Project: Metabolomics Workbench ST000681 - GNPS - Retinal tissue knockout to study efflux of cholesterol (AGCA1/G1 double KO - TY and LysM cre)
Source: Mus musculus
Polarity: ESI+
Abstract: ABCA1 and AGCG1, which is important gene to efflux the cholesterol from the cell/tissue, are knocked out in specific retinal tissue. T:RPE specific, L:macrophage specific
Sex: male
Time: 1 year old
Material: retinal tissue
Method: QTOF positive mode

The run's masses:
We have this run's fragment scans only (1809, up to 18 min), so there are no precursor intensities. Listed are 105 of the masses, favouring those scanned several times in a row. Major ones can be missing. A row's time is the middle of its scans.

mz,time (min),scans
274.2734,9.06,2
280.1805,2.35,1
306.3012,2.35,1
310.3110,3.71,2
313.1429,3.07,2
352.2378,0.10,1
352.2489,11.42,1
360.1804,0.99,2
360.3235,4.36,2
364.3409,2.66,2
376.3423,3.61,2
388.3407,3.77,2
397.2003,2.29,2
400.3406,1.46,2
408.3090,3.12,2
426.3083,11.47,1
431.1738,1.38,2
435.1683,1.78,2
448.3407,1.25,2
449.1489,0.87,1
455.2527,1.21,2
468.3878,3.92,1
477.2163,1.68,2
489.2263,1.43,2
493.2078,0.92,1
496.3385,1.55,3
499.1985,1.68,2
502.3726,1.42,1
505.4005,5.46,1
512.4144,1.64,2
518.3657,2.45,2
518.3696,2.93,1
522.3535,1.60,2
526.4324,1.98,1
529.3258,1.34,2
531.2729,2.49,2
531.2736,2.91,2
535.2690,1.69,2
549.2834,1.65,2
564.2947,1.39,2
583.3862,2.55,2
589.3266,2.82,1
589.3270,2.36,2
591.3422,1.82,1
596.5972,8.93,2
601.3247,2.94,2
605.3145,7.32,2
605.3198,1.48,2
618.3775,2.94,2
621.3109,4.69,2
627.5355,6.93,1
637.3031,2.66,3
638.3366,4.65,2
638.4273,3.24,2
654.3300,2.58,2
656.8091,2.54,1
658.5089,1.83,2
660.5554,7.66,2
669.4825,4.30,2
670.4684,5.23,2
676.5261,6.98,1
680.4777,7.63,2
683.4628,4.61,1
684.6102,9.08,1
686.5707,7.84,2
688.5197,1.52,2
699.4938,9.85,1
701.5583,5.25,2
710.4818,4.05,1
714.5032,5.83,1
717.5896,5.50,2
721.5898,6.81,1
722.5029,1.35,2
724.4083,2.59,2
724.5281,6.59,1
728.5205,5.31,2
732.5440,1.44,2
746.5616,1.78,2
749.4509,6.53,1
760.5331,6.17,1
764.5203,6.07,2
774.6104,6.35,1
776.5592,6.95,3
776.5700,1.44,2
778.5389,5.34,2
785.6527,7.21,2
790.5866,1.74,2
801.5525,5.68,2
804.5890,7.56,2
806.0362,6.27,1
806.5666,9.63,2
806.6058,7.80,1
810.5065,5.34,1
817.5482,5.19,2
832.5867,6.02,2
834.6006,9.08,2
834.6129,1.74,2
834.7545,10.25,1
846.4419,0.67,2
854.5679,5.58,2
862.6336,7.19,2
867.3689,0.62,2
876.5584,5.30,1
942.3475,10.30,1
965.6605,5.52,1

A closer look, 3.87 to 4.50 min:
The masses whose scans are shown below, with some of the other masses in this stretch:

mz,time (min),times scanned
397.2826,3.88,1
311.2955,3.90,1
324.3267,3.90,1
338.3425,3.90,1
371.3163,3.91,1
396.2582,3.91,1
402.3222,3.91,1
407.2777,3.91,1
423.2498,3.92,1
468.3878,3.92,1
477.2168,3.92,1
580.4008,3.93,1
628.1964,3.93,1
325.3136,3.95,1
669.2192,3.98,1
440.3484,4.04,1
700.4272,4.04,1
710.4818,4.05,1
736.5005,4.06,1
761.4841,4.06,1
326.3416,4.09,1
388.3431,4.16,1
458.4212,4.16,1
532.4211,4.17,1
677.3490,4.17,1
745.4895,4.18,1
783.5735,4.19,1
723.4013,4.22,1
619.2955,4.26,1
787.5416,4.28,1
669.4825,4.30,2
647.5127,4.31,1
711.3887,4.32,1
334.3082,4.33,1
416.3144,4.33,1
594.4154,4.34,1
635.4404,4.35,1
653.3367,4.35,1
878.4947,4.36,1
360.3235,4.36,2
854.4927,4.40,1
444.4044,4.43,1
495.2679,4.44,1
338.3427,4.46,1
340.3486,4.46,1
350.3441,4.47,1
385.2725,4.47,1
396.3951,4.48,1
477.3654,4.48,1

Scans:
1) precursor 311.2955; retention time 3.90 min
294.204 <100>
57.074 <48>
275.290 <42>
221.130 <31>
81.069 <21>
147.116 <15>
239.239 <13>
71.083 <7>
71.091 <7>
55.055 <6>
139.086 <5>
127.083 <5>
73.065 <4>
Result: Ion formula C20H39O2+; adduct and structure open. A better scan would help confirm this.

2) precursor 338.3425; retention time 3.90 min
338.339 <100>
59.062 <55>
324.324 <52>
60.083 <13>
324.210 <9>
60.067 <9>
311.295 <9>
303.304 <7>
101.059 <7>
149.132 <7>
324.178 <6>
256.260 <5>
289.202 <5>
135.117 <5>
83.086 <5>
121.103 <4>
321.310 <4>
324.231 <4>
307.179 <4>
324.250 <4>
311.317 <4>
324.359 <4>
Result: By mass alone: 135.117 C10H15+, 83.086 C6H11+. No confident formula. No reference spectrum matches.

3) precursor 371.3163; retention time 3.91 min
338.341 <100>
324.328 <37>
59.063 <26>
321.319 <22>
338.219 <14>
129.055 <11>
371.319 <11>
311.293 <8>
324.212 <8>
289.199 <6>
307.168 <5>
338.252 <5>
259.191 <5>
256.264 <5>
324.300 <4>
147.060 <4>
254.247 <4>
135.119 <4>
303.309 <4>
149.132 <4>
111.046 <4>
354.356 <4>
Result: Tentative composition C22H43O4+. This spectrum alone may not be enough to confirm it. Some main peaks are unassigned, so the spectrum may be mixed.

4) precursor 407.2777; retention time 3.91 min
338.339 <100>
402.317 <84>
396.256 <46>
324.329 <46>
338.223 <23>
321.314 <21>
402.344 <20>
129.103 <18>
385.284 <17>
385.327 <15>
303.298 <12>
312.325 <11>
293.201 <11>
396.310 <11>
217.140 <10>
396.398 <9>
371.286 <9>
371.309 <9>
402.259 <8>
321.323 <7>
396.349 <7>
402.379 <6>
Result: By mass alone: 129.103 C6H13N2O+. No confident formula. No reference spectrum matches.

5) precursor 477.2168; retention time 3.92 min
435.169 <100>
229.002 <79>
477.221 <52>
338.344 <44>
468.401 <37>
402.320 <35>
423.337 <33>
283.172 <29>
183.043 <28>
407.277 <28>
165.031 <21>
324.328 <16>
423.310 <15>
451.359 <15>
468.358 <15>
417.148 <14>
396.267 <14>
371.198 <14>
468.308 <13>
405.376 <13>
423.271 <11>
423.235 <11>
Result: Tentative composition C31H29N2O3+. Some main peaks are unassigned, so the spectrum may be mixed.

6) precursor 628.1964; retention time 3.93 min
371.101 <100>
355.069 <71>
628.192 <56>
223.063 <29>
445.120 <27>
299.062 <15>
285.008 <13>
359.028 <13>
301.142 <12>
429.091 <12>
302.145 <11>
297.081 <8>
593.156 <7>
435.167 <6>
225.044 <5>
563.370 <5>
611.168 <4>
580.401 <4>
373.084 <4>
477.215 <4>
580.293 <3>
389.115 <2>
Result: Reads as siloxane background ion.

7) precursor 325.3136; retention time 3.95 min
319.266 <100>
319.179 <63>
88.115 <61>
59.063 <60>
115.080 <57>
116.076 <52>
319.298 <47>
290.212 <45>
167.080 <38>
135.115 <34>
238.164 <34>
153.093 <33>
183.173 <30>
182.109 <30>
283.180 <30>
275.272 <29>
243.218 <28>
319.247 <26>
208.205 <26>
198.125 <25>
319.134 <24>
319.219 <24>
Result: No confident formula. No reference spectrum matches.

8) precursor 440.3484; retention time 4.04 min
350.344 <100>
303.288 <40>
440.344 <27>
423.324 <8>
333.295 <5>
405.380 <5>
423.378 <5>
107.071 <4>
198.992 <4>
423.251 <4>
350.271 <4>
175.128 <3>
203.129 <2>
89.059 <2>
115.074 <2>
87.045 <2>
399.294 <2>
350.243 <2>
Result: Level 4: C24H46N3O4+.
Peaks: 107.071 = C4H11O3+ | 350.344 = C23H44NO+ | 423.324 = C24H43N2O4+ | 440.344 = C24H46N3O4+ precursor

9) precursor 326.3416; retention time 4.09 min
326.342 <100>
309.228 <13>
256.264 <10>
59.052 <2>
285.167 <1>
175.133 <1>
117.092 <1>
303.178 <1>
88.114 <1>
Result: Ion C21H44NO+, likely [M+H]+ of C21H43NO; structure open.

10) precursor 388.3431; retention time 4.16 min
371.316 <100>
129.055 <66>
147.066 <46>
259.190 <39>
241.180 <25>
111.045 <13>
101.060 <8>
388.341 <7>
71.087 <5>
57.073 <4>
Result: Ion formula C22H46NO4+; adduct and structure open. Class: Fatty Acyls.
Peaks: 101.060 = C5H9O2+ | 111.045 = C6H7O2+ | 129.055 = C6H9O3+ | 147.066 = C6H11O4+ | 259.190 = C14H27O4+ | 371.316 = C22H43O4+ | 388.341 = C22H46NO4+ precursor

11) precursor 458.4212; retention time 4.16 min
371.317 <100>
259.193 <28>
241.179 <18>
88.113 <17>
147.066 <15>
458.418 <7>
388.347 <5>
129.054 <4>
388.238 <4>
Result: Ion C27H56NO4+, likely [M+NH4]+ of C27H52O4; structure open. Class: Fatty Acyls.
Peaks: 147.066 = C6H11O4+ | 241.179 = C14H25O3+ | 371.317 = C22H43O4+ | 458.418 = C27H56NO4+ precursor
Candidates for C27H52O4 [M+NH4]+, with the chance of each: 1-O-hexadecyl 6-O-pentan-2-yl hexanedioate, CCCCCCCCCCCCCCCCOC(=O)CCCCC(=O)OC(C)CCC, p=0.06 | 1-O-hexadecyl 6-O-pentan-3-yl hexanedioate, CCCCCCCCCCCCCCCCOC(=O)CCCCC(=O)OC(CC)CC, p=0.04 | something else, p=0.90

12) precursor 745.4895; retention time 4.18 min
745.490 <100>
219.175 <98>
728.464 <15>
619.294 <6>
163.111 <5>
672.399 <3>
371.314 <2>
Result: [M+NH4]+ of C44H61N3O6; best candidate, uncertain: CC(C)(C)c1cc(Cn2c(=O)n(Cc3cc(C(C)(C)C)c(O)c(C(C)(C)C)c3)c(=O)n(Cc3cc(C(C)(C)C)c(O)c(C(C)(C)C)c3)c2=O)ccc1O.
Peaks: 163.111 = C11H15O+ | 219.175 = C15H23O+ | 728.464 = C44H62N3O6+ | 745.490 = C44H65N4O6+ precursor
Candidates for C44H61N3O6 [M+NH4]+, with the chance of each: CC(C)(C)c1cc(Cn2c(=O)n(Cc3cc(C(C)(C)C)c(O)c(C(C)(C)C)c3)c(=O)n(Cc3cc(C(C)(C)C)c(O)c(C(C)(C)C)c3)c2=O)ccc1O, p=0.67 | something else, p=0.33

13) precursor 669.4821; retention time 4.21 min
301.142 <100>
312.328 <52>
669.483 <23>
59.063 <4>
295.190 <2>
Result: Formula candidates: C33H70N2O9P+, score 0.19. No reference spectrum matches.

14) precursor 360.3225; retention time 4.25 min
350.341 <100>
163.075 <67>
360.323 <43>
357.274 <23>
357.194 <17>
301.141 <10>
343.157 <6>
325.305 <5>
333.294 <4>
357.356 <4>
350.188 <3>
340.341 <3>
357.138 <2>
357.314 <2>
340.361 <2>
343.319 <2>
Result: Tentative composition C22H43NNaO+. Another ion of the same compound would help confirm this. Some main peaks are unassigned, so the spectrum may be mixed.

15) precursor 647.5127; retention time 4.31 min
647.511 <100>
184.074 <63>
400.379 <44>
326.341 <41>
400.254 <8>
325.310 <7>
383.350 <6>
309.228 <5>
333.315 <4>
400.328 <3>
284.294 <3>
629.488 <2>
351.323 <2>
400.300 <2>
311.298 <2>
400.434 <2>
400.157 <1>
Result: [M+H]+ of SM 30:1;O2, C35H71N2O6P (rule-based lipid annotation).
Peaks: 184.074 = C5H15NO4P+ | 284.294 = C18H38NO+ | 325.310 = C21H41O2+ | 326.341 = C21H44NO+ | 333.315 = C23H41O+ | 400.379 = C24H50NO3+ | 647.511 = C35H72N2O6P+ precursor

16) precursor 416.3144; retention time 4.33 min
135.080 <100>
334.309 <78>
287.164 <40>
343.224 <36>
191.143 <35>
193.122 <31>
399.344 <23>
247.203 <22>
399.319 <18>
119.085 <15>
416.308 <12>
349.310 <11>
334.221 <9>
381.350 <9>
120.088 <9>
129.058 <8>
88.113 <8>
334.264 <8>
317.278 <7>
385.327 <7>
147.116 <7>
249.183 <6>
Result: Tentative composition C26H42NO3+.
Peaks: 88.113 = C5H14N+ | 119.085 = C9H11+ | 135.080 = C9H11O+ | 147.116 = C11H15+ | 191.143 = C13H19O+ | 193.122 = C12H17O2+ | 287.164 = C18H23O3+ | 334.309 = C22H40NO+ | 349.310 = C23H41O2+

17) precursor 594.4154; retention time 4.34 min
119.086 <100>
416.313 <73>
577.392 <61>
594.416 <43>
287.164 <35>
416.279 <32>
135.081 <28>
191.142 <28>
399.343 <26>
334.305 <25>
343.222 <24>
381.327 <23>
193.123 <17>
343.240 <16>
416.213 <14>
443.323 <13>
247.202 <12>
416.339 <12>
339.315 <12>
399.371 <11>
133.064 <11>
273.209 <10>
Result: Tentative composition C37H56NO5+.
Peaks: 119.086 = C9H11+ | 135.081 = C9H11O+ | 191.142 = C13H19O+ | 193.123 = C12H17O2+ | 273.209 = C18H27NO+• | 287.164 = C18H23O3+ | 416.279 = C25H38NO4+ | 416.339 = C23H46NO5+ | 577.392 = C37H53O5+ | 594.416 = C37H56NO5+ precursor

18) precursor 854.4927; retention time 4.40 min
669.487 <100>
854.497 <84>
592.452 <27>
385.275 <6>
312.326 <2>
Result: Tentative composition C48H73NO10P+.

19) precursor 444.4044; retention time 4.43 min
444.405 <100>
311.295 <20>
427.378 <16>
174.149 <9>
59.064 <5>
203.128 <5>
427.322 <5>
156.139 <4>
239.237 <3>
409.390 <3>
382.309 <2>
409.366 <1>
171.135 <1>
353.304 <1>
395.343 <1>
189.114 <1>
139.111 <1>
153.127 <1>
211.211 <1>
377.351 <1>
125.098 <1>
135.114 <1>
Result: Tentative composition C26H54NO4+. Class: Fatty Acyls.
Peaks: 156.139 = C9H18NO+ | 174.149 = C9H20NO2+ | 189.114 = C9H17O4+ | 203.128 = C10H19O4+ | 239.237 = C16H31O+ | 311.295 = C20H39O2+ | 409.366 = C26H49O3+ | 427.378 = C26H51O4+ | 444.405 = C26H54NO4+ precursor

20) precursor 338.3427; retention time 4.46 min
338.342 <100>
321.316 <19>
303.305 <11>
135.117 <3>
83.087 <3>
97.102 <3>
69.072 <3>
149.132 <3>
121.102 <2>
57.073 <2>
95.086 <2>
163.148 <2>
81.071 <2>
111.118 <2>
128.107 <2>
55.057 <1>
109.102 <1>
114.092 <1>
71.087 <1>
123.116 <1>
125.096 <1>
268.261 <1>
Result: Ion formula C22H44NO+; adduct and structure open. Class: Fatty Acyls.
Peaks: 81.071 = C6H9+ | 95.086 = C7H11+ | 97.102 = C7H13+ | 109.102 = C8H13+ | 111.118 = C8H15+ | 114.092 = C6H12NO+ | 121.102 = C9H13+ | 123.116 = C9H15+ | 125.096 = C8H13O+ | 128.107 = C7H14NO+ | 135.117 = C10H15+ | 149.132 = C11H17+ | 163.148 = C12H19+ | 303.305 = C22H39+ | 321.316 = C22H41O+ | 338.342 = C22H44NO+ precursor

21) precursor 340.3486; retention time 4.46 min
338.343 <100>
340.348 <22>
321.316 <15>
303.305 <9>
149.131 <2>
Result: Tentative composition C22H44NO+. The selected precursor is its M+2 isotope peak.

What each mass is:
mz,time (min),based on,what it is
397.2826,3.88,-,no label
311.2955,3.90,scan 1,probably C20H39O2+
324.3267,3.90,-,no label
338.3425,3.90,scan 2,no label
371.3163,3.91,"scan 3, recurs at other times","tentatively C22H43O4+ (the spectrum may be mixed) (perhaps background, or a peak's tail)"
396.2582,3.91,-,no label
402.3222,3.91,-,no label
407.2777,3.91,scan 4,no label
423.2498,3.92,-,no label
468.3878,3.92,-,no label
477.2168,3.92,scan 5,tentatively C31H29N2O3+ (the spectrum may be mixed)
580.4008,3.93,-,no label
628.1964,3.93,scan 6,probably a siloxane background ion
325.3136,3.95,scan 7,no label
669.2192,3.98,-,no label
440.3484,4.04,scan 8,C24H46N3O4+
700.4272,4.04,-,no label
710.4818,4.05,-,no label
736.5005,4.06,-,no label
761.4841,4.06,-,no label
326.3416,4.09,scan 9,probably C21H43NO [M+H]+
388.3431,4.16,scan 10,C22H46NO4+
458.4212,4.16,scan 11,probably C27H52O4 [M+NH4]+
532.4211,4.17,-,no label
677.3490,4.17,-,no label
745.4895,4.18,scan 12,"tentatively CC(C)(C)c1cc(Cn2c(=O)n(Cc3cc(C(C)(C)C)c(O)c(C(C)(C)C)c3)c(=O)n(Cc3cc(C(C)(C)C)c(O)c(C(C)(C)C)c3)c2=O)ccc1O, C44H61N3O6 [M+NH4]+, usually a lab contaminant"
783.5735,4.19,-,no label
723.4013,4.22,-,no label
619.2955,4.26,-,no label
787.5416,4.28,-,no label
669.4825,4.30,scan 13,no label
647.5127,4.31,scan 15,"SM 30:1;O2, C35H71N2O6P [M+H]+"
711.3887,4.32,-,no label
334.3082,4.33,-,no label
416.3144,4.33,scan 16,tentatively C26H42NO3+
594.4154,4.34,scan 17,tentatively C37H56NO5+
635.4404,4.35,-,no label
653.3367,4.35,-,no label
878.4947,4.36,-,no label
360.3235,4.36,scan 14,tentatively C22H43NNaO+ (the spectrum may be mixed)
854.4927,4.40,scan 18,tentatively C48H73NO10P+
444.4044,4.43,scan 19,tentatively C26H54NO4+
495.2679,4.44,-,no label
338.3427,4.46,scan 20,C22H44NO+
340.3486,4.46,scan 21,perhaps an isotope peak of C22H44NO+
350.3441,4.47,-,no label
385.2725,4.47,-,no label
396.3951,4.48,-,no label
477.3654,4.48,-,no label